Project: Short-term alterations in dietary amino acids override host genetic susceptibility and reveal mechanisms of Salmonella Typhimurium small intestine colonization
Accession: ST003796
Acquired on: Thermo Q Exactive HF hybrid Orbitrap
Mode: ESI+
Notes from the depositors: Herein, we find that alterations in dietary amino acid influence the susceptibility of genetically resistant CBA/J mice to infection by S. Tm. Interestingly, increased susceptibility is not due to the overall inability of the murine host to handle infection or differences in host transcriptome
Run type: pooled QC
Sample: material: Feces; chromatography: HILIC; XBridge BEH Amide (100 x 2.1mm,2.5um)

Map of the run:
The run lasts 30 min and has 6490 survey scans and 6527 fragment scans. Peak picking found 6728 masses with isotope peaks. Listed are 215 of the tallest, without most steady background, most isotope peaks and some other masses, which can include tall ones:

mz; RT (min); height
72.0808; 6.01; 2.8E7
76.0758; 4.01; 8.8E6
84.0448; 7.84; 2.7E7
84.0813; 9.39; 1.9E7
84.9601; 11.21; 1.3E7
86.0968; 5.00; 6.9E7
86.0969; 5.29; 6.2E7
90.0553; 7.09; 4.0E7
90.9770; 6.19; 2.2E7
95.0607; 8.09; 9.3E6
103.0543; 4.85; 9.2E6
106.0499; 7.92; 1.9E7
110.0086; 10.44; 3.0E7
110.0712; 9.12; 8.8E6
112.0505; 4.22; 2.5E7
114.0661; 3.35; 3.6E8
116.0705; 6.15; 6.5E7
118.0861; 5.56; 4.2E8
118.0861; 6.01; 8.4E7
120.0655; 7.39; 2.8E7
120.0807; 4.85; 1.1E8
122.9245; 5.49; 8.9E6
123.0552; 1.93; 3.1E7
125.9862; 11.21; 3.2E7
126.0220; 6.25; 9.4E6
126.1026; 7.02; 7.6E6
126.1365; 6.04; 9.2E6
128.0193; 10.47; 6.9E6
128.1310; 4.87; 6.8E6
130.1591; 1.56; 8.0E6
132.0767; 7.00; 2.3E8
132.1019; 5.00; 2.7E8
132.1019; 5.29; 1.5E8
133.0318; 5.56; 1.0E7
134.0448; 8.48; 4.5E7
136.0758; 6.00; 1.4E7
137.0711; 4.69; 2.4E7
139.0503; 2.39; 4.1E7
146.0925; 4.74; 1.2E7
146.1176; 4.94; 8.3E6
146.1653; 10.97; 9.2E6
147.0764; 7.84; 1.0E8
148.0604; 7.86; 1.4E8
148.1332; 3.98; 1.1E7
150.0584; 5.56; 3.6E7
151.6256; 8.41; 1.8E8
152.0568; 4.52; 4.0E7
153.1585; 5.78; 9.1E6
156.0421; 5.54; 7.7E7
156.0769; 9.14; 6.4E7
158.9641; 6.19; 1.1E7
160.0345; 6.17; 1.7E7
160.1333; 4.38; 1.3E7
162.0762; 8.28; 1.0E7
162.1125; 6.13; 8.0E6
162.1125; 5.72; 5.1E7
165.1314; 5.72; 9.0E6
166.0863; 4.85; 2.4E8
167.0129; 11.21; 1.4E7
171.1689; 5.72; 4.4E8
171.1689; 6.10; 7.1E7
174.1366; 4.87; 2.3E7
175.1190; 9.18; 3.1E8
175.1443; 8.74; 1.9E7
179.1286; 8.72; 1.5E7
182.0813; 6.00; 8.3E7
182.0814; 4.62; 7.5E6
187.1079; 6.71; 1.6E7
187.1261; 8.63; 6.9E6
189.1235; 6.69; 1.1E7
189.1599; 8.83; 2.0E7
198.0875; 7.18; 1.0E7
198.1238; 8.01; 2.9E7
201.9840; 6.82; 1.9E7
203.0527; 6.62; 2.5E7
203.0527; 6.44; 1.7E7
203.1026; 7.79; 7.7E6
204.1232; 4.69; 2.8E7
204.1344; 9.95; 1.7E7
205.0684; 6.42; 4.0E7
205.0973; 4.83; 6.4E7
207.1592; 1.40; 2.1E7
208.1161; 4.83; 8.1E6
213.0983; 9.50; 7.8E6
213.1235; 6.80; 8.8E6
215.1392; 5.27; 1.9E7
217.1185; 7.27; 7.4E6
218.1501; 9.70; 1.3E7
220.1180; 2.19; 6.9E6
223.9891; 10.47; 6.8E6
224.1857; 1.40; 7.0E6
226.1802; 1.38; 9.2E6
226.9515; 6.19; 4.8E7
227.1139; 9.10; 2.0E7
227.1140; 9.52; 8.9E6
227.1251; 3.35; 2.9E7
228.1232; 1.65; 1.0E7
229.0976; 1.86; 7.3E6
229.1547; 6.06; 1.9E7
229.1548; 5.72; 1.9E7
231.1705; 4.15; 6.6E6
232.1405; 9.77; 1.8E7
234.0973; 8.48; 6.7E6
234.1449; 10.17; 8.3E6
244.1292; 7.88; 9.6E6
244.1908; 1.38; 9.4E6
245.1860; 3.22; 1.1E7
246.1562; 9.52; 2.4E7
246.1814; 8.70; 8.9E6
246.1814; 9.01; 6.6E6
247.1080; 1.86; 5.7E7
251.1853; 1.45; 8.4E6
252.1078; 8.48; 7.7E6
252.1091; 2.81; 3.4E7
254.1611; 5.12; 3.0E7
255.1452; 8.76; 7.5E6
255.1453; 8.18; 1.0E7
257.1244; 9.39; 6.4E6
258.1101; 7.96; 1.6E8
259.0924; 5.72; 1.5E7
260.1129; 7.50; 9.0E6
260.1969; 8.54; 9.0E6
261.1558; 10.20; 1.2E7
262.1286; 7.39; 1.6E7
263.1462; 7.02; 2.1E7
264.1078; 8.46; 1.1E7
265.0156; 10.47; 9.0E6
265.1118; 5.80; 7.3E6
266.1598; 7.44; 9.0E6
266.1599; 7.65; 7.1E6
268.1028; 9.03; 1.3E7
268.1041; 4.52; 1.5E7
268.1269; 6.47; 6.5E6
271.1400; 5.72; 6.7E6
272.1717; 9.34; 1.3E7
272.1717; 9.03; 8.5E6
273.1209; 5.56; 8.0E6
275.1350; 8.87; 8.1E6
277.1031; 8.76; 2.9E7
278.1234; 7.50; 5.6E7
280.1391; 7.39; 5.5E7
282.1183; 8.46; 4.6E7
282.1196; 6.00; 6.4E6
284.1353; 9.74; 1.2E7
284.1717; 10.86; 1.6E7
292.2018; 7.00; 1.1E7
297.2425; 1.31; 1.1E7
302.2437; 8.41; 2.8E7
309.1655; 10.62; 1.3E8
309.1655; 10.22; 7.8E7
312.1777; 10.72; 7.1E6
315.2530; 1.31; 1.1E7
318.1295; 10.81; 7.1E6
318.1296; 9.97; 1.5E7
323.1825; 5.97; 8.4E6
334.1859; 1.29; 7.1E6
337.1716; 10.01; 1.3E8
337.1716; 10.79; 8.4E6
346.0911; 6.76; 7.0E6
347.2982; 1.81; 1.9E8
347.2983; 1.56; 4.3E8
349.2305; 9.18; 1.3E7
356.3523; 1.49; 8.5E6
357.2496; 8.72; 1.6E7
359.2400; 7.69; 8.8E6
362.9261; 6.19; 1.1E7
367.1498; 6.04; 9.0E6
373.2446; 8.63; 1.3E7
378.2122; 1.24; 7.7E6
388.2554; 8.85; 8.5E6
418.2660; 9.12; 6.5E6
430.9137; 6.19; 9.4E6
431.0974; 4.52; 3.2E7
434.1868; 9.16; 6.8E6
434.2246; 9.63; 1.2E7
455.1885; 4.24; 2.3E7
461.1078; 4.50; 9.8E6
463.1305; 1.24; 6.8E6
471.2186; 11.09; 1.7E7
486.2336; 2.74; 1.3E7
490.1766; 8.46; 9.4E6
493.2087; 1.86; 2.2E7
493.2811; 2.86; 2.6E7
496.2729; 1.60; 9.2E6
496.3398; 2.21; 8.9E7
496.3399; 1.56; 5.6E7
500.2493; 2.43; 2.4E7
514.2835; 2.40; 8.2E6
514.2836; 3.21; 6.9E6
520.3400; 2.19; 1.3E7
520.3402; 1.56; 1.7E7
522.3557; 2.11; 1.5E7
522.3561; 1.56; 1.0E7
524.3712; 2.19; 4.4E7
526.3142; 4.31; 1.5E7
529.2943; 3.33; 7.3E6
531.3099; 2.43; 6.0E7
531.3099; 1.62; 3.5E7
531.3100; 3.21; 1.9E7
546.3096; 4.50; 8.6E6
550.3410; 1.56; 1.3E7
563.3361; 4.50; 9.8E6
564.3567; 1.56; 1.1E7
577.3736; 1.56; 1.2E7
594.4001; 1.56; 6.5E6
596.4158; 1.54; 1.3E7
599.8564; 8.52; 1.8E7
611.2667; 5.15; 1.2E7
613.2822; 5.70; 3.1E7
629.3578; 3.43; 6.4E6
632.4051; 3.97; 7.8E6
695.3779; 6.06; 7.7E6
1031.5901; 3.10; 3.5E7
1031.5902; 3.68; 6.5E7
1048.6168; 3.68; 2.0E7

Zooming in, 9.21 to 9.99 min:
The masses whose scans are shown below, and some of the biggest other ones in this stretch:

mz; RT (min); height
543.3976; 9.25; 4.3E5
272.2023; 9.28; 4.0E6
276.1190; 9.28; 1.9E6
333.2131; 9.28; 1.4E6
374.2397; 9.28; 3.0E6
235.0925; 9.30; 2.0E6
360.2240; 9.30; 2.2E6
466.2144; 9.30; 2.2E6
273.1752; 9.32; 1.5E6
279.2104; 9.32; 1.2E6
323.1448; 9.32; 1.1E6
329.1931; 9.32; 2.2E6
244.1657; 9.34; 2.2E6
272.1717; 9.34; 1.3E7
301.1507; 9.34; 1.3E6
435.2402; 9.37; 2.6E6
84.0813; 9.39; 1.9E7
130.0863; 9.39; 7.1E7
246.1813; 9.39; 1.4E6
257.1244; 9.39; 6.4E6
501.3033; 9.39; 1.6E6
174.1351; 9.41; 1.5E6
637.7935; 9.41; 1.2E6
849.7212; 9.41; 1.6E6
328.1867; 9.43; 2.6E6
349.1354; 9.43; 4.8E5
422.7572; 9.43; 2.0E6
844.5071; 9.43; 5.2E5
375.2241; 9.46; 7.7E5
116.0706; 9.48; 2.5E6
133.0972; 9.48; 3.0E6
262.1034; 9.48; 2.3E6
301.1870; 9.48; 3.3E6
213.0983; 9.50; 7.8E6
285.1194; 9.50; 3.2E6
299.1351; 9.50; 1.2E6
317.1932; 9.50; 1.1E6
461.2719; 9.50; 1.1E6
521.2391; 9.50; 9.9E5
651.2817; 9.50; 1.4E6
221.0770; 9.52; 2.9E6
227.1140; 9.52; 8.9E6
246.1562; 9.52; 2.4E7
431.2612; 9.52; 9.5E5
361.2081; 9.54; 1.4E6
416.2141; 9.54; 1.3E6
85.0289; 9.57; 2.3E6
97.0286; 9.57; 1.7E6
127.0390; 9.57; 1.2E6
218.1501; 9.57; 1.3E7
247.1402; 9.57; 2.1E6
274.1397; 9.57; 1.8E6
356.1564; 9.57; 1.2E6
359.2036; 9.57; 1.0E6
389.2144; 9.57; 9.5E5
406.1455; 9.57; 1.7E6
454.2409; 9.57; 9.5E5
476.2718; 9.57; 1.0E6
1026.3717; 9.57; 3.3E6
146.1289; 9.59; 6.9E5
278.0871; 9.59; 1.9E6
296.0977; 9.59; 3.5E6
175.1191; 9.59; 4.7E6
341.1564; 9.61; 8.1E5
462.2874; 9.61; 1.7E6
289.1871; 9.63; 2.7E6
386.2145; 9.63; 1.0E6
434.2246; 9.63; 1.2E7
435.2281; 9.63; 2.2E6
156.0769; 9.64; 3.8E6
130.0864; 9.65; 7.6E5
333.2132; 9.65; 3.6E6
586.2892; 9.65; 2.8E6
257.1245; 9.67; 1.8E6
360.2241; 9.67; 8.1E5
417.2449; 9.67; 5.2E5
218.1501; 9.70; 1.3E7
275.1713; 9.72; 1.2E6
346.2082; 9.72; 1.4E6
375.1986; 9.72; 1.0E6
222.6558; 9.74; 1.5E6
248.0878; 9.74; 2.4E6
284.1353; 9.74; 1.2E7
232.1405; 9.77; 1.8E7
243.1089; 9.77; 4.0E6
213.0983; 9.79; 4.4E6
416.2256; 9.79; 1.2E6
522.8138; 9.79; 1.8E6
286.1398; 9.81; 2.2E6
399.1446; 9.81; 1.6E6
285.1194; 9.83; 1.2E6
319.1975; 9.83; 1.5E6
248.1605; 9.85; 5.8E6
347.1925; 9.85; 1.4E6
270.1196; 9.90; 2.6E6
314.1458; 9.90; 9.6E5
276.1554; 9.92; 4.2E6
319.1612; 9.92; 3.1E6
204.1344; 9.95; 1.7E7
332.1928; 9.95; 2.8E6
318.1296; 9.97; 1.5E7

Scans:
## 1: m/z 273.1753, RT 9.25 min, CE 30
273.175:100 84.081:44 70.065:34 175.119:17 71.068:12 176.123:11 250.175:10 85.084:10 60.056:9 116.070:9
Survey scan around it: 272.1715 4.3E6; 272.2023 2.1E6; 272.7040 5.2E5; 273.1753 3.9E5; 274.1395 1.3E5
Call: C11H22N5O3+; most likely C11H21N5O3 as [M+H]+. No structure assigned. What was isolated is the M+1 isotope of that ion. The spectrum may be mixed.

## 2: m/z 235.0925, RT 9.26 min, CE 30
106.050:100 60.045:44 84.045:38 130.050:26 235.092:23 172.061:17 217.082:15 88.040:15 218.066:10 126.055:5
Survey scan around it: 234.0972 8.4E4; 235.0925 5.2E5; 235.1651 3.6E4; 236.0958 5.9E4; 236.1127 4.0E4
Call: [M+H]+ of C8H14N2O6, probably NC(CCC(=O)NC(CO)C(=O)O)C(=O)O. Likely class: Carboxylic acids and derivatives.
Ranked candidates for C8H14N2O6 [M+H]+:
  NC(CCC(=O)NC(CO)C(=O)O)C(=O)O (0.77)
  none of these (0.23)
Peaks:
  60.045: C2H6NO+
  84.045: C4H6NO+
  88.040: C3H6NO2+
  106.050: C3H8NO3+
  126.055: C6H8NO2+
  130.050: C5H8NO3+ (piece *C(=O)CCC(N)C(=O)O)
  172.061: C7H10NO4+
  217.082: C8H13N2O5+
  218.066: C8H12NO6+
  235.092: precursor

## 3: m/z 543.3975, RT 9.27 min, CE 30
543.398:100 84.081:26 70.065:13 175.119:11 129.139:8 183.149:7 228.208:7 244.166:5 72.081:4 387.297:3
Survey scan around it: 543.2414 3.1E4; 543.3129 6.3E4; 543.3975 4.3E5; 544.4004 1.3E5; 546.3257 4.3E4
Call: C25H51N8O5+; most likely C25H50N8O5 as [M+H]+. No structure assigned.
Peaks:
  70.065: C4H8N+
  72.081: C4H10N+
  84.081: C5H10N+
  129.139: C7H17N2+
  175.119: C6H15N4O2+
  183.149: C10H19N2O+
  228.208: C12H26N3O+
  244.166: C11H22N3O3+
  387.297: C19H39N4O4+
  543.398: precursor

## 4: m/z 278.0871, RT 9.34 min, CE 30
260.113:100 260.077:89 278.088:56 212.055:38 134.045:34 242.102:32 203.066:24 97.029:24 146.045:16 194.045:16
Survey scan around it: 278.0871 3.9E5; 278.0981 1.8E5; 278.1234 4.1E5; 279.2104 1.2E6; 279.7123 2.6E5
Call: The ion is C10H16NO8+. This ion alone may not settle the call. The spectrum may be mixed.
Peaks:
  97.029: C5H5O2+
  134.045: C4H8NO4+
  146.045: C5H8NO4+
  194.045: C9H8NO4+
  212.055: C9H10NO5+
  260.077: C10H14NO7+
  278.088: precursor

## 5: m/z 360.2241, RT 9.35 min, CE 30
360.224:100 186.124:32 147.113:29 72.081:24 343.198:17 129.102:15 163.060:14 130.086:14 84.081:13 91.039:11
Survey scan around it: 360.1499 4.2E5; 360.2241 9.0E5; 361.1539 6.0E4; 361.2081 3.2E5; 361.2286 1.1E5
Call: [M+H]+ of C15H29N5O5; a weak lead is Asn-Val-Lys, CC(C)C(NC(=O)C(N)CC(N)=O)C(=O)NC(CCCCN)C(=O)O or something close to it.
Peaks:
  72.081: C4H10N+
  84.081: C5H10N+
  91.039: C3H7O3+
  129.102: C6H13N2O+
  130.086: C6H12NO2+
  147.113: C6H15N2O2+
  163.060: C6H11O5+
  186.124: C8H16N3O2+
  343.198: C15H27N4O5+
  360.224: precursor

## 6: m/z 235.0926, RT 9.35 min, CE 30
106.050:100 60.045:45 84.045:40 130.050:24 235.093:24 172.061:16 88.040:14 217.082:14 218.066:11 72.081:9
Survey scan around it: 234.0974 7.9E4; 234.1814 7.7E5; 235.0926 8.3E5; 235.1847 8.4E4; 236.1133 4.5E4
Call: [M+H]+ of C8H14N2O6; a weak lead is H-glu-ser-oh, NC(CCC(=O)O)C(=O)NC(CO)C(=O)O or something close to it. Likely class: Carboxylic acids and derivatives.
Peaks:
  60.045: C2H6NO+
  72.081: C4H10N+
  84.045: C4H6NO+
  88.040: C3H6NO2+
  106.050: C3H8NO3+
  130.050: C5H8NO3+
  172.061: C7H10NO4+
  217.082: C8H13N2O5+
  218.066: C8H12NO6+
  235.093: precursor

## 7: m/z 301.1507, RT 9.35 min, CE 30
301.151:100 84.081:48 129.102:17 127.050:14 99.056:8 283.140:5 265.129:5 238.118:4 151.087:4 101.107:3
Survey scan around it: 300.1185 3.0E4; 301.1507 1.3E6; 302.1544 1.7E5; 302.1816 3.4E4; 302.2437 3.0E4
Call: C12H21N4O5+; most likely C12H20N4O5 as [M+H]+. No structure assigned.
Peaks:
  84.081: C5H10N+
  99.056: C4H7N2O+
  101.107: C5H13N2+
  127.050: C5H7N2O2+
  129.102: C6H13N2O+
  151.087: C8H11N2O+
  238.118: C11H16N3O3+
  265.129: C12H17N4O3+
  283.140: C12H19N4O4+
  301.151: precursor

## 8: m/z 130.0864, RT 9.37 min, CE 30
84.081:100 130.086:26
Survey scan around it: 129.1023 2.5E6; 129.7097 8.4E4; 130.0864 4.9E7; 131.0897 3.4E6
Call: The ion is C6H12NO2+. Likely class: Carboxylic acids and derivatives. Possibly formed in the source.
Peaks:
  84.081: C5H10N+
  130.086: precursor

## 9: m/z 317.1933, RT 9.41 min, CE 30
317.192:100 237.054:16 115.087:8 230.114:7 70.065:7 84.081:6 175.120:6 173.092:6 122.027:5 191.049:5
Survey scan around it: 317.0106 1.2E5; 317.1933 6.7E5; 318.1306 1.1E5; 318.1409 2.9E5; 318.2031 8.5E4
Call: C12H25N6O4+; most likely C12H24N6O4 as [M+H]+. No structure assigned. This scan alone may not settle the call.
Ranked candidates for C12H24N6O4 [M+H]+:
  alanylalanylarginine, CC(N)C(=O)NC(C)C(=O)NC(CCCN=C(N)N)C(=O)O (0.26)
  CNCC(=O)NC(C)C(=O)NC(CCCN=C(N)N)C(=O)O (0.04)
  none of these (0.70)
Peaks:
  70.065: C4H8N+
  84.081: C5H10N+
  115.087: C5H11N2O+
  173.092: C7H13N2O3+
  175.120: C6H15N4O2+
  230.114: C9H16N3O4+
  317.192: precursor

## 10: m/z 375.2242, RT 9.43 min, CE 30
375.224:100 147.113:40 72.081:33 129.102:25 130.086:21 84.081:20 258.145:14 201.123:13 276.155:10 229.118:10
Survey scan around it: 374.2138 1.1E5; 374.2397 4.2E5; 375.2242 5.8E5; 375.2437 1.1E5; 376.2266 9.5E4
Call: [M+H]+ of C16H30N4O6; a weak lead is glutamylvalyllysine, CC(C)C(NC(=O)C(N)CCC(=O)O)C(=O)NC(CCCCN)C(=O)O or something close to it. Likely class: Polypeptides.
Peaks:
  72.081: C4H10N+
  84.081: C5H10N+
  129.102: C6H13N2O+
  130.086: C6H12NO2+
  147.113: C6H15N2O2+
  201.123: C9H17N2O3+
  229.118: C10H17N2O4+
  258.145: C11H20N3O4+
  276.155: C11H22N3O5+
  375.224: precursor

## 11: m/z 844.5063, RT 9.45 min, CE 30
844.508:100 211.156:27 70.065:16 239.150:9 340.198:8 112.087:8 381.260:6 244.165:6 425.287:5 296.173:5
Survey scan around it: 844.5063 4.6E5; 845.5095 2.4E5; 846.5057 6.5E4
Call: By mass alone: 112.087 C5H10N3+, 70.065 C4H8N+.

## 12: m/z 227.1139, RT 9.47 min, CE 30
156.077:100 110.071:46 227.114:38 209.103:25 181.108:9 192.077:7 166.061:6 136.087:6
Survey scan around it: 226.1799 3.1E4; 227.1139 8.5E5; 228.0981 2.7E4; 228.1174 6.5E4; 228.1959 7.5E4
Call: [M+H]+ of C9H14N4O3; a weak lead is Alanylhistidine, CC(N)C(=O)NC(Cc1cnc[nH]1)C(=O)O or something close to it. Likely class: Carboxylic acids and derivatives.
Peaks:
  110.071: C5H8N3+
  136.087: C7H10N3+
  156.077: C6H10N3O2+
  166.061: C7H8N3O2+
  181.108: C8H13N4O+
  192.077: C9H10N3O2+
  209.103: C9H13N4O2+
  227.114: precursor

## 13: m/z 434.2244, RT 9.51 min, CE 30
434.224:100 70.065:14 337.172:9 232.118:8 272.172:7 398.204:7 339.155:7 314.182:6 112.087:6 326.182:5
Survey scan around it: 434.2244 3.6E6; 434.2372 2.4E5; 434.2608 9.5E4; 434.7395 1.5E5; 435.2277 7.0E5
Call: C17H32N5O8+; most likely C17H31N5O8 as [M+H]+. No structure assigned. Likely class: Carboxylic acids and derivatives.
Peaks:
  70.065: C4H8N+
  112.087: C5H10N3+
  232.118: C10H18NO5+
  272.172: C11H22N5O3+
  314.182: C13H24N5O4+
  337.172: C12H25N4O7+
  339.155: C16H23N2O6+
  398.204: C17H28N5O6+
  434.224: precursor

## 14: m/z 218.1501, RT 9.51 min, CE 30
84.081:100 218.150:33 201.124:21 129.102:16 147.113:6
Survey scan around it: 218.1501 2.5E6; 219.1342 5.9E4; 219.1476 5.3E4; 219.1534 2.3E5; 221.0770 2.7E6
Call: The ion is C9H20N3O3+. Likely class: Carboxylic acids and derivatives.
Peaks:
  84.081: C5H10N+
  129.102: C6H13N2O+
  147.113: C6H15N2O2+
  201.124: C9H17N2O3+
  218.150: precursor

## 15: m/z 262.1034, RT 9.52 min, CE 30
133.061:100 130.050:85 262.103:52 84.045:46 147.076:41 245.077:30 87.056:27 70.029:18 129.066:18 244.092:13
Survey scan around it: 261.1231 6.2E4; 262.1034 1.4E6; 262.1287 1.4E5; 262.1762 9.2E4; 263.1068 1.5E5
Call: [M+H]+ of C9H15N3O6; a weak lead is NC(=O)CCC(NC(=O)CC(N)C(=O)O)C(=O)O or something close to it.
Ranked candidates for C9H15N3O6 [M+H]+:
  NC(=O)CCC(NC(=O)CC(N)C(=O)O)C(=O)O (0.27)
  aspartylglutamine, NC(=O)CCC(NC(=O)C(N)CC(=O)O)C(=O)O (0.12)
  gamma-Glutamylasparagine, NC(=O)CC(NC(=O)CCC(N)C(=O)O)C(=O)O (0.06)
  none of these (0.55)
Peaks:
  70.029: C3H4NO+
  84.045: C4H6NO+
  87.056: C3H7N2O+
  129.066: C5H9N2O2+
  130.050: C5H8NO3+
  133.061: C4H9N2O3+
  147.076: C5H11N2O3+
  244.092: C9H14N3O5+
  245.077: C9H13N2O6+
  262.103: precursor

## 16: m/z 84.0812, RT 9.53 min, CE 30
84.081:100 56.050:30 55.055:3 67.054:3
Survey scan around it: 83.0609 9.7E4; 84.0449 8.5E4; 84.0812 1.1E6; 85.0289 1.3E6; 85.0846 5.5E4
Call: Elutes with scan 8, which has this ion among its fragments, so it may be a piece formed before the scan. From this scan alone: Mass differences fit C2H4 to 56.050. By mass alone: 67.054 C5H7+, 56.050 C3H6N+, 55.055 C4H7+.

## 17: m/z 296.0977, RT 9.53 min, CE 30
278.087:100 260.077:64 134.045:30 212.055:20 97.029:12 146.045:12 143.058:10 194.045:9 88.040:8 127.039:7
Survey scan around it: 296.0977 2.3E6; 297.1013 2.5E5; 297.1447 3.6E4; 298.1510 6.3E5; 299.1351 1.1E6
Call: C10H18NO9+; most likely C10H17NO9 as [M+H]+. No structure assigned. Likely class: Carboxylic acids and derivatives.
Ranked candidates for C10H17NO9 [M+H]+:
  O=C(O)CC(NCC(=O)C(O)C(O)C(O)CO)C(=O)O (0.27)
  O=C(O)CC(NCC1(O)OC(CO)C(O)C1O)C(=O)O (0.06)
  none of these (0.67)
Peaks:
  88.040: C3H6NO2+
  97.029: C5H5O2+
  127.039: C6H7O3+
  134.045: C4H8NO4+
  146.045: C5H8NO4+
  194.045: C9H8NO4+
  212.055: C9H10NO5+
  260.077: C10H14NO7+
  278.087: C10H16NO8+

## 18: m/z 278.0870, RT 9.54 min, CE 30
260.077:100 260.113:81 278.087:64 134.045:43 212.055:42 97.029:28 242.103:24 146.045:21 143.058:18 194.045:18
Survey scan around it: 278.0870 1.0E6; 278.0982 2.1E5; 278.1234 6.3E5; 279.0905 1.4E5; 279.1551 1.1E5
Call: Comes out with scan 17, and the two masses fit one molecule, C10H17NO9, as [M+H]+ there and [M+H-H2O]+ here. So this ion is probably C10H16NO8+.
Ranked candidates for C10H17NO9 [M+H-H2O]+:
  O=C(O)CC(NCC(=O)C(O)C(O)C(O)CO)C(=O)O (0.45)
  O=C(O)CC(NCC1(O)OC(CO)C(O)C1O)C(=O)O (0.10)
  O=CC(NC(CC(=O)O)C(=O)O)C(O)C(O)C(O)CO (0.08)
  none of these (0.37)
Peaks:
  97.029: C5H5O2+
  134.045: C4H8NO4+
  146.045: C5H8NO4+
  194.045: C9H8NO4+
  212.055: C9H10NO5+
  260.077: C10H14NO7+
  278.087: precursor

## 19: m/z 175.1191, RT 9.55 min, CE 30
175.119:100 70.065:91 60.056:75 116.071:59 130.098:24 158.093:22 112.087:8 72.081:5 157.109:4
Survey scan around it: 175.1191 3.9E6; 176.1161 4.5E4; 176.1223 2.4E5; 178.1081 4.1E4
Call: Arginine, C6H14N4O2, [M+H]+, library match (level 2). SMILES N=C(N)NCCCC(N)C(=O)O. Class: Carboxylic acids and derivatives.
Peaks:
  70.065: C4H8N+
  72.081: C4H10N+
  112.087: C5H10N3+
  116.071: C5H10NO2+ (piece *CCCC(N)C(=O)O)
  130.098: C5H12N3O+
  157.109: C6H13N4O+
  158.093: C6H12N3O2+
  175.119: precursor

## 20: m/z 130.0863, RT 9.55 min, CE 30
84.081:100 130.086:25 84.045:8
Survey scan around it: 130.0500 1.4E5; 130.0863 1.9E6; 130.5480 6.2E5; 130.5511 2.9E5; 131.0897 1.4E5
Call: The ion is C6H12NO2+. Likely class: Carboxylic acids and derivatives. Possibly formed in the source.
Peaks:
  84.045: C4H6NO+
  84.081: C5H10N+
  130.086: precursor

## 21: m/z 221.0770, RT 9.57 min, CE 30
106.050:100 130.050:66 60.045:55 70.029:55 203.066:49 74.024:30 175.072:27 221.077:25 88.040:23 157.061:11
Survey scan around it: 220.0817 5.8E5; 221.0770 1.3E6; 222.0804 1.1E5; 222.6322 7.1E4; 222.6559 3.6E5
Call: C7H13N2O6+; most likely C7H12N2O6 as [M+H]+. No structure assigned.
Ranked candidates for C7H12N2O6 [M+H]+:
  beta-Aspartylserine, NC(CC(=O)NC(CO)C(=O)O)C(=O)O (0.37)
  Asp-Ser, NC(CC(=O)O)C(=O)NC(CO)C(=O)O (0.04)
  none of these (0.59)
Peaks:
  60.045: C2H6NO+
  70.029: C3H4NO+
  74.024: C2H4NO2+
  88.040: C3H6NO2+
  106.050: C3H8NO3+
  130.050: C5H8NO3+
  157.061: C6H9N2O3+
  175.072: C6H11N2O4+
  203.066: C7H11N2O5+
  221.077: precursor

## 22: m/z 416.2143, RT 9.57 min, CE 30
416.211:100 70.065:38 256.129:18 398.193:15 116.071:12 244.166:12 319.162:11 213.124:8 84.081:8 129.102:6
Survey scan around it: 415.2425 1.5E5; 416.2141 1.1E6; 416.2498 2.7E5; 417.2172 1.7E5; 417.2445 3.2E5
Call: Appears at about the same time as scan 13, and together they fit one molecule, C17H31N5O8, as [M+H]+ there and [M+H-H2O]+ here. Without that clue: By mass alone: 129.102 C6H13N2O+, 116.071 C5H10NO2+, 84.081 C5H10N+, 70.065 C4H8N+.

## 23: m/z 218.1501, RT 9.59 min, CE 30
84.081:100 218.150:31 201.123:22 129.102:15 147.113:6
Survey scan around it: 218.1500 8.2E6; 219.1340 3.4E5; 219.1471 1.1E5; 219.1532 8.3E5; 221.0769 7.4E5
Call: The ion is C9H20N3O3+. Likely class: Carboxylic acids and derivatives.
Peaks:
  84.081: C5H10N+
  129.102: C6H13N2O+
  147.113: C6H15N2O2+
  201.123: C9H17N2O3+
  218.150: precursor

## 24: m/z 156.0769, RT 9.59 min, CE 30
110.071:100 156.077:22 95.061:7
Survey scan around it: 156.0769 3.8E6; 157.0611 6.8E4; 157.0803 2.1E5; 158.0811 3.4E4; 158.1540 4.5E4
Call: The ion is C6H10N3O2+. Likely class: Carboxylic acids and derivatives. Possibly formed in the source.
Peaks:
  95.061: C5H7N2+
  110.071: C5H8N3+
  156.077: precursor

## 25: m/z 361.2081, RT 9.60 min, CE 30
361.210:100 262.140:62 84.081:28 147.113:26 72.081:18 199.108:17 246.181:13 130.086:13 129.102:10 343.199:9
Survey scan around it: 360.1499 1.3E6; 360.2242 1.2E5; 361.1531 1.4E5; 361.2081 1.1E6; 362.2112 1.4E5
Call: C15H29N4O6+; most likely C15H28N4O6 as [M+H]+. No structure assigned.
Peaks:
  72.081: C4H10N+
  84.081: C5H10N+
  129.102: C6H13N2O+
  130.086: C6H12NO2+
  147.113: C6H15N2O2+
  199.108: C9H15N2O3+
  246.181: C11H24N3O3+
  262.140: C10H20N3O5+
  343.199: C15H27N4O5+
  361.210: precursor

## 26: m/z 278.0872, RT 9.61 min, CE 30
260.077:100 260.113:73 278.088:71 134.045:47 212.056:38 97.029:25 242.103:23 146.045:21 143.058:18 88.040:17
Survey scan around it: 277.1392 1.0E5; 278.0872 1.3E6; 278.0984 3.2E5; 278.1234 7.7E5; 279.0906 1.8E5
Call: Comes out with scan 17, and together they fit one molecule, C10H17NO9, as [M+H]+ there and [M+H-H2O]+ here. The ion is then C10H16NO8+.
Ranked candidates for C10H17NO9 [M+H-H2O]+:
  O=C(O)CC(NCC(=O)C(O)C(O)C(O)CO)C(=O)O (0.45)
  O=C(O)CC(NCC1(O)OC(CO)C(O)C1O)C(=O)O (0.10)
  O=CC(NC(CC(=O)O)C(=O)O)C(O)C(O)C(O)CO (0.08)
  none of these (0.37)
Peaks:
  88.040: C3H6NO2+
  97.029: C5H5O2+
  134.045: C4H8NO4+
  146.045: C5H8NO4+
  212.056: C9H10NO5+
  260.077: C10H14NO7+
  278.088: precursor

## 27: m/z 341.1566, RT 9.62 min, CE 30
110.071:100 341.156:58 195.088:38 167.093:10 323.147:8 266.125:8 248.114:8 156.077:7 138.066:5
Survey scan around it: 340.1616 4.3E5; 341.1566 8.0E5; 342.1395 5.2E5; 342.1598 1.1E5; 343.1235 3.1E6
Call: C13H21N6O5+; most likely C13H20N6O5 as [M+H]+. No structure assigned.
Ranked candidates for C13H20N6O5 [M+H]+:
  CC(NC(=O)CNC(=O)C(N)Cc1cnc[nH]1)C(=O)NCC(=O)O (in silico) (0.20)
  none of these (0.80)
Peaks:
  110.071: C5H8N3+
  138.066: C6H8N3O+
  156.077: C6H10N3O2+
  167.093: C7H11N4O+
  195.088: C8H11N4O2+
  248.114: C11H14N5O2+
  266.125: C11H16N5O3+
  323.147: C13H19N6O4+
  341.156: precursor

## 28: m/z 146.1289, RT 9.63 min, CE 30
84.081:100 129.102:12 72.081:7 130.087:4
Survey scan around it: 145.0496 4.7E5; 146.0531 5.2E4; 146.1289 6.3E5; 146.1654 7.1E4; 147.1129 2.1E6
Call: Tentatively Lysinamide, NCCCCC(N)C(N)=O (C6H15N3O, [M+H]+). Likely class: Carboxylic acids and derivatives.
Ranked candidates for C6H15N3O [M+H]+:
  Lysinamide, NCCCCC(N)C(N)=O (0.66)
  none of these (0.34)
Peaks:
  72.081: C4H10N+
  84.081: C5H10N+
  129.102: C6H13N2O+

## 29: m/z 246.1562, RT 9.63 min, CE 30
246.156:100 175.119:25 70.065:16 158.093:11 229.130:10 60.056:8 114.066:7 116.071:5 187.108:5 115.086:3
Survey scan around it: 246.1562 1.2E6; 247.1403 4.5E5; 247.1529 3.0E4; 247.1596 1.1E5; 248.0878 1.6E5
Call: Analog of 2-(2-amino-5-carbamimidamidopentanamido)-3-methylpentanoic acid (CCC(C)C(NC(=O)C(N)CCCN=C(N)N)C(=O)O); mass difference -42.0470, -C3H6. So [M+H]+ of C9H19N5O3. Treat the relationship as a lead only.
Peaks:
  70.065: C4H8N+
  114.066: C4H8N3O+
  115.086: C5H11N2O+
  116.071: C5H10NO2+
  158.093: C6H12N3O2+
  175.119: C6H15N4O2+
  187.108: C8H15N2O3+
  229.130: C9H17N4O3+
  246.156: precursor

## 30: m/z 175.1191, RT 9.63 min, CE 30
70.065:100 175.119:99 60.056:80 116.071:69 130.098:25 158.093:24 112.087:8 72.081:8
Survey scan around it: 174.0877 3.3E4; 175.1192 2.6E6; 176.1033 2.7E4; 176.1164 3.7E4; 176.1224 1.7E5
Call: Putatively Arginine (C6H14N4O2, [M+H]+): N=C(N)NCCCC(N)C(=O)O. Class: Organic acids and derivatives > Carboxylic acids and derivatives.
Peaks:
  70.065: C4H8N+
  72.081: C4H10N+
  112.087: C5H10N3+
  116.071: C5H10NO2+ (piece *CCCC(N)C(=O)O)
  130.098: C5H12N3O+
  158.093: C6H12N3O2+
  175.119: precursor

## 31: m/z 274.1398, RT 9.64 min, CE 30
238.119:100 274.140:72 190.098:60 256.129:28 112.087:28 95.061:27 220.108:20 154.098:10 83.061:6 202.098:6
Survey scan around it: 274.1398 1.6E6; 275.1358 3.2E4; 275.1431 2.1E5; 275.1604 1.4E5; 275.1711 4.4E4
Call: The ion is C11H20N3O5+.
Peaks:
  83.061: C4H7N2+
  95.061: C5H7N2+
  112.087: C5H10N3+
  154.098: C7H12N3O+
  190.098: C10H12N3O+
  202.098: C11H12N3O+
  220.108: C11H14N3O2+
  238.119: C11H16N3O3+
  256.129: C11H18N3O4+
  274.140: precursor

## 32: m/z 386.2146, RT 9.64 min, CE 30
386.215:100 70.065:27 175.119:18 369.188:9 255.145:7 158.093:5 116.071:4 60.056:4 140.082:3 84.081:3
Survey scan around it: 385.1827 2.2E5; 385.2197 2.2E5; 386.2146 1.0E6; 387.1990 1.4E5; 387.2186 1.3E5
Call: C15H28N7O5+; most likely C15H27N7O5 as [M+H]+. No structure assigned. Likely class: Polypeptides.
Ranked candidates for C15H27N7O5 [M+H]+:
  asparagylprolylarginine, NC(=O)CC(N)C(=O)N1CCCC1C(=O)NC(CCCN=C(N)N)C(=O)O (0.44)
  NCC(=O)NCC(=O)N1CCCC1C(=O)NC(CCCN=C(N)N)C(=O)O (0.06)
  none of these (0.50)
Peaks:
  70.065: C4H8N+
  84.081: C5H10N+
  116.071: C5H10NO2+
  140.082: C6H10N3O+
  158.093: C6H12N3O2+
  175.119: C6H15N4O2+
  255.145: C11H19N4O3+
  369.188: C15H25N6O5+
  386.215: precursor

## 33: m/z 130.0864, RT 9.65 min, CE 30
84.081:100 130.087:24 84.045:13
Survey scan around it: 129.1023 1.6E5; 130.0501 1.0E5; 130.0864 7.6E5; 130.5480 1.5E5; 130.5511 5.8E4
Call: The ion is C6H12NO2+. Likely class: Carboxylic acids and derivatives. Possibly formed in the source.
Peaks:
  84.045: C4H6NO+
  84.081: C5H10N+
  130.087: precursor

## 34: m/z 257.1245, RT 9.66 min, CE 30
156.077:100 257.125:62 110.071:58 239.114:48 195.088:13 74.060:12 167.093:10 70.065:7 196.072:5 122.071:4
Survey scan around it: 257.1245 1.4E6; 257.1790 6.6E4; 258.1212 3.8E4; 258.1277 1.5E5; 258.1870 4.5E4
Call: [M+H]+ of C10H16N4O4; a weak lead is Thr-His, CC(O)C(N)C(=O)NC(Cc1cnc[nH]1)C(=O)O or something close to it. Likely class: Carboxylic acids and derivatives.
Peaks:
  70.065: C4H8N+
  74.060: C3H8NO+
  110.071: C5H8N3+
  122.071: C6H8N3+
  156.077: C6H10N3O2+
  167.093: C7H11N4O+
  195.088: C8H11N4O2+
  196.072: C8H10N3O3+
  239.114: C10H15N4O3+
  257.125: precursor

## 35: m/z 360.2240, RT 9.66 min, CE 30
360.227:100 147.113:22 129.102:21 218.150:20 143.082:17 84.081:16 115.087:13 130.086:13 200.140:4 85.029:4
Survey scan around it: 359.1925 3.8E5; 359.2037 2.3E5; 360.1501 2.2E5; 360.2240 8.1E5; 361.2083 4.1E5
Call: C15H30N5O5+; most likely C15H29N5O5 as [M+H]+. No structure assigned.
Ranked candidates for C15H29N5O5 [M+H]+:
  CC(N)C(=O)NC(C)C(=O)NC(C)C(=O)NC(CCCCN)C(=O)O (in silico) (0.15)
  none of these (0.85)
Peaks:
  84.081: C5H10N+
  85.029: C4H5O2+
  115.087: C5H11N2O+
  129.102: C6H13N2O+
  130.086: C6H12NO2+
  143.082: C6H11N2O2+
  147.113: C6H15N2O2+
  200.140: C9H18N3O2+
  218.150: C9H20N3O3+
  360.227: precursor

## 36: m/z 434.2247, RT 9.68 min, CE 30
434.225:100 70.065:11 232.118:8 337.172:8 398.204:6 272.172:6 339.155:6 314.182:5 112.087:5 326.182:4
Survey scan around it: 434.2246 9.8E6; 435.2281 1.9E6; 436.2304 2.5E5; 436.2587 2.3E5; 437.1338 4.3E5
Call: C17H32N5O8+; most likely C17H31N5O8 as [M+H]+. No structure assigned. Likely class: Carboxylic acids and derivatives.
Peaks:
  70.065: C4H8N+
  112.087: C5H10N3+
  232.118: C10H18NO5+
  272.172: C11H22N5O3+
  314.182: C13H24N5O4+
  337.172: C12H25N4O7+
  339.155: C16H23N2O6+
  398.204: C17H28N5O6+
  434.225: precursor

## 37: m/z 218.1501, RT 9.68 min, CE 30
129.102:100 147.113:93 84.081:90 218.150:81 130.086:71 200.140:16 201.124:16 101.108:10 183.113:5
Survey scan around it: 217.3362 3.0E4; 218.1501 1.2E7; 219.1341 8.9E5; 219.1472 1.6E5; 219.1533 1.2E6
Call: The ion is C9H20N3O3+. Likely class: Carboxylic acids and derivatives.
Peaks:
  84.081: C5H10N+
  101.108: C5H13N2+
  129.102: C6H13N2O+
  130.086: C6H12NO2+
  147.113: C6H15N2O2+
  183.113: C9H15N2O2+
  200.140: C9H18N3O2+
  201.124: C9H17N2O3+
  218.150: precursor

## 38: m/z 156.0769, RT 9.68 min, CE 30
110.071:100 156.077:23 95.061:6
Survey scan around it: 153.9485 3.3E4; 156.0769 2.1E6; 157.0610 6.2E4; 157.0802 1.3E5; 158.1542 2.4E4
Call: [M+H]+ of C6H9N3O2: histidine, NC(Cc1c[nH]cn1)C(=O)O. Likely class: Carboxylic acids and derivatives.
Ranked candidates for C6H9N3O2 [M+H]+:
  histidine, NC(Cc1c[nH]cn1)C(=O)O (0.91)
  none of these (0.09)
Peaks:
  95.061: C5H7N2+
  110.071: C5H8N3+ histidine immonium
  156.077: precursor

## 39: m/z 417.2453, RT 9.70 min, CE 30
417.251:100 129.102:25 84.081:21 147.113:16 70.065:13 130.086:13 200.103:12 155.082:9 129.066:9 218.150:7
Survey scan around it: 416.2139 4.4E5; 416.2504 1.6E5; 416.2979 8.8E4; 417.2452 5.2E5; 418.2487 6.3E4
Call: By mass alone: 155.082 C7H11N2O2+, 147.113 C6H15N2O2+, 130.086 C6H12NO2+, 129.102 C6H13N2O+, 129.066 C5H9N2O2+, 84.081 C5H10N+, 70.065 C4H8N+. Ranked ion formulas (unconfirmed): C17H33N6O6+, score 0.34.

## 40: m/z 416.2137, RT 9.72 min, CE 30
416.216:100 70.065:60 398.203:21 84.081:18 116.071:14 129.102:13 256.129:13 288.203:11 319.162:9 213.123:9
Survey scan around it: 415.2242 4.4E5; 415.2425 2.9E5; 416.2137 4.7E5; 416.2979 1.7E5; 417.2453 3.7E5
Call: This mass peaks at the same time as that of scan 13, and together they fit one molecule, C17H31N5O8, as [M+H]+ there and [M+H-H2O]+ here. So this ion is probably C17H30N5O7+.
Peaks:
  70.065: C4H8N+
  84.081: C5H10N+
  116.071: C5H10NO2+
  129.102: C6H13N2O+
  213.123: C10H17N2O3+
  256.129: C11H18N3O4+
  288.203: C12H26N5O3+
  319.162: C12H23N4O6+
  398.203: C17H28N5O6+
  416.216: precursor

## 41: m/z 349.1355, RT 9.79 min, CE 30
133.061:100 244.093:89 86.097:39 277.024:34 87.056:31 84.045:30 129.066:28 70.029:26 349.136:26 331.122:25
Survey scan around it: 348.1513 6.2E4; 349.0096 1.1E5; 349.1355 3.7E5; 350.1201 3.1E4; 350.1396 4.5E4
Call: C12H21N4O8+; most likely C12H20N4O8 as [M+H]+. No structure assigned.
Ranked candidates for C12H20N4O8 [M+H]+:
  Asp-Gln-Ser, NC(=O)CCC(NC(=O)C(N)CC(=O)O)C(=O)NC(CO)C(=O)O (0.15)
  none of these (0.85)
Peaks:
  70.029: C3H4NO+
  84.045: C4H6NO+
  86.097: C5H12N+
  87.056: C3H7N2O+
  129.066: C5H9N2O2+
  133.061: C4H9N2O3+
  244.093: C9H14N3O5+
  349.136: precursor

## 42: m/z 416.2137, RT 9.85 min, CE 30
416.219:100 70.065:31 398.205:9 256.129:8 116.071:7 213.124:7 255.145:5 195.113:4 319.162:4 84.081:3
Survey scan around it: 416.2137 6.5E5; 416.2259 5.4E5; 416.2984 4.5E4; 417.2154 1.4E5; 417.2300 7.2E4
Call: This mass peaks at the same time as that of scan 13, and together they fit one molecule, C17H31N5O8, as [M+H]+ there and [M+H-H2O]+ here. Without that clue: By mass alone: 116.071 C5H10NO2+, 84.081 C5H10N+, 70.065 C4H8N+.

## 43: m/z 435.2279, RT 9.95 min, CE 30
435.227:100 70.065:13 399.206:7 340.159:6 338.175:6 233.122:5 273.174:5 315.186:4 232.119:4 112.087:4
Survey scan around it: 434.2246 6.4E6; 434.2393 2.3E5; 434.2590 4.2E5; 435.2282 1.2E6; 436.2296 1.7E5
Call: C17H32N5O8+; most likely C17H31N5O8 as [M+H]+. No structure assigned. Likely class: Carboxylic acids and derivatives. What was isolated is the M+1 isotope of that ion.

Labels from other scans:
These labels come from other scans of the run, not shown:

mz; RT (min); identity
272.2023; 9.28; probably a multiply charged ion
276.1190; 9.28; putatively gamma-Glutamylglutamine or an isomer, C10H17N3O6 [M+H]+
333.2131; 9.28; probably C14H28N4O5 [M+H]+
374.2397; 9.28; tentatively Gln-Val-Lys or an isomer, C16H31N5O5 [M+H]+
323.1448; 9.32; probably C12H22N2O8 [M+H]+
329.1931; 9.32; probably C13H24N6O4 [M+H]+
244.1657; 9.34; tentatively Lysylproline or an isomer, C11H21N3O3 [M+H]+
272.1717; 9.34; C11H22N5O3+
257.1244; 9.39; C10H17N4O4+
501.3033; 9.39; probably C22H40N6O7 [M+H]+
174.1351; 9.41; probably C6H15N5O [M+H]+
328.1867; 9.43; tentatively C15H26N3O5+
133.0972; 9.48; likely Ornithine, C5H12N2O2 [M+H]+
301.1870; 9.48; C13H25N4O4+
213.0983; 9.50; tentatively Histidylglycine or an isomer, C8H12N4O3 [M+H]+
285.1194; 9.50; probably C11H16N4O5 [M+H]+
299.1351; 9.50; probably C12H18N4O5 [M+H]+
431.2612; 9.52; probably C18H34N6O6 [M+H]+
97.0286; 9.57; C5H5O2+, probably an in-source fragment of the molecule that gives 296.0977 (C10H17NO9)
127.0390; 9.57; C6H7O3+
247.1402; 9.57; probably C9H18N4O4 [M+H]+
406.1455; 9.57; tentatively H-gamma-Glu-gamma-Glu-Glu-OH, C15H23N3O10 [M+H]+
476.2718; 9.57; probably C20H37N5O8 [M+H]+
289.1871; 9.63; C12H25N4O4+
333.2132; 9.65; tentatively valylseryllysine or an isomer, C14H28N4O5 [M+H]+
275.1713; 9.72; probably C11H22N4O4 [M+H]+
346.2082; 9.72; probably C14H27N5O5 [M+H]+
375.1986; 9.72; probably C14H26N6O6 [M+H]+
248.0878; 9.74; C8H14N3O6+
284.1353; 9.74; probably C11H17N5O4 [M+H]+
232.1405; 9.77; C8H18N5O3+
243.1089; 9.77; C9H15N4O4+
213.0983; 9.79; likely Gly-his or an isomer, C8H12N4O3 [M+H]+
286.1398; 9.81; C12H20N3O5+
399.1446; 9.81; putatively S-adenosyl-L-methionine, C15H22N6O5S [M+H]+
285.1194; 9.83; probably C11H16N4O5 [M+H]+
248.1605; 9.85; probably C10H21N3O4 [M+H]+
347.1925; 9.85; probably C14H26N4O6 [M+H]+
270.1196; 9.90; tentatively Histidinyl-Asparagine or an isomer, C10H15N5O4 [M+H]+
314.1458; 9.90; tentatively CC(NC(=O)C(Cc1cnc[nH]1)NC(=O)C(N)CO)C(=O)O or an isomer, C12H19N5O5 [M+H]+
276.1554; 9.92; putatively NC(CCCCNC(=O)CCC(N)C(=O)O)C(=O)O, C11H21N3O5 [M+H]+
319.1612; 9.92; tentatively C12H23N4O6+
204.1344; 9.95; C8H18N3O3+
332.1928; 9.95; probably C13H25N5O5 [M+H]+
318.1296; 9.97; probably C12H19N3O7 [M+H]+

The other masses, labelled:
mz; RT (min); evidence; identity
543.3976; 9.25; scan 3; probably C25H50N8O5 [M+H]+
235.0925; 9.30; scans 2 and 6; likely NC(CCC(=O)NC(CO)C(=O)O)C(=O)O, C8H14N2O6 [M+H]+
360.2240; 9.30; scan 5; tentatively Asn-Val-Lys or an isomer, C15H29N5O5 [M+H]+
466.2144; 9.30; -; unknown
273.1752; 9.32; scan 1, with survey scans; probably an isotope peak of 272.1717
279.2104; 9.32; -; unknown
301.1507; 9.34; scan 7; probably C12H20N4O5 [M+H]+
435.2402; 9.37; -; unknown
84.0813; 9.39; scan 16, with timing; probably an in-source fragment of the molecule that gives 130.0863 (C6H12NO2+)
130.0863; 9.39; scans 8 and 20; C6H12NO2+
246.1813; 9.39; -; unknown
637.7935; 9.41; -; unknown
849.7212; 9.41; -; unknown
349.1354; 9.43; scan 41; probably C12H20N4O8 [M+H]+
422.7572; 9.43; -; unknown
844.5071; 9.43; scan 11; unknown
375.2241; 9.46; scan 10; tentatively glutamylvalyllysine or an isomer, C16H30N4O6 [M+H]+
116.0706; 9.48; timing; probably [M+H-NH3]+ of the molecule that gives 133.0972 (likely Ornithine)
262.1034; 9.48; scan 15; tentatively NC(=O)CCC(NC(=O)CC(N)C(=O)O)C(=O)O or an isomer, C9H15N3O6 [M+H]+
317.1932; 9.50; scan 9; probably C12H24N6O4 [M+H]+
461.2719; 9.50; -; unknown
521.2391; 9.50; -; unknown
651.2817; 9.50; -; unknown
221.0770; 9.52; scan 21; probably C7H12N2O6 [M+H]+
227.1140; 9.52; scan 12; tentatively Alanylhistidine or an isomer, C9H14N4O3 [M+H]+
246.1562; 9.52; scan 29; probably C9H19N5O3 [M+H]+
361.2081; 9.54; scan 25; probably C15H28N4O6 [M+H]+
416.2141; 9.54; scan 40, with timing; probably [M+H-H2O]+ of the molecule that gives 434.2246 (C17H31N5O8)
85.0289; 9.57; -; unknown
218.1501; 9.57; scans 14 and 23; C9H20N3O3+
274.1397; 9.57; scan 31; C11H20N3O5+
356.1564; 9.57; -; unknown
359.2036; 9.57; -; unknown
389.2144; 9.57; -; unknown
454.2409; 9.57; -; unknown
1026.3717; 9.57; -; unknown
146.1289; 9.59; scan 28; tentatively Lysinamide, C6H15N3O [M+H]+
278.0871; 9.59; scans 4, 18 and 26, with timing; probably [M+H-H2O]+ of the molecule that gives 296.0977 (C10H17NO9)
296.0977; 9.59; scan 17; probably C10H17NO9 [M+H]+
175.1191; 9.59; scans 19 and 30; putatively Arginine, C6H14N4O2 [M+H]+
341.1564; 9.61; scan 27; probably C13H20N6O5 [M+H]+
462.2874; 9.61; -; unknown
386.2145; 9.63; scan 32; probably C15H27N7O5 [M+H]+
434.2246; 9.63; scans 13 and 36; probably C17H31N5O8 [M+H]+
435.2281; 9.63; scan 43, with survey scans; probably an isotope peak of 434.2246
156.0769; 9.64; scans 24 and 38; histidine, C6H9N3O2 [M+H]+
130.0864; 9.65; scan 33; C6H12NO2+
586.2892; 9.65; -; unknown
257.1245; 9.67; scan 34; tentatively Thr-His or an isomer, C10H16N4O4 [M+H]+
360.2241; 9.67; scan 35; probably C15H29N5O5 [M+H]+
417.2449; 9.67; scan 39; unknown
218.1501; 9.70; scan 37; C9H20N3O3+
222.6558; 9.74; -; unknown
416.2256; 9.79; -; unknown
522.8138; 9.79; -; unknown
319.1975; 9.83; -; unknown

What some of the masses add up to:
- At 9.48 min, 2 masses probably come from one molecule, likely Ornithine (C5H12N2O2): 133.0972 [M+H]+ and 116.0706 [M+H-NH3]+.
- At 9.59 min, 3 masses probably come from one molecule, C10H17NO9: 296.0977 [M+H]+, 278.0871 [M+H-H2O]+ and 97.0286 fragment.
- At 9.63 min, 2 masses probably come from one molecule, C17H31N5O8: 434.2246 [M+H]+ and 416.2141 [M+H-H2O]+.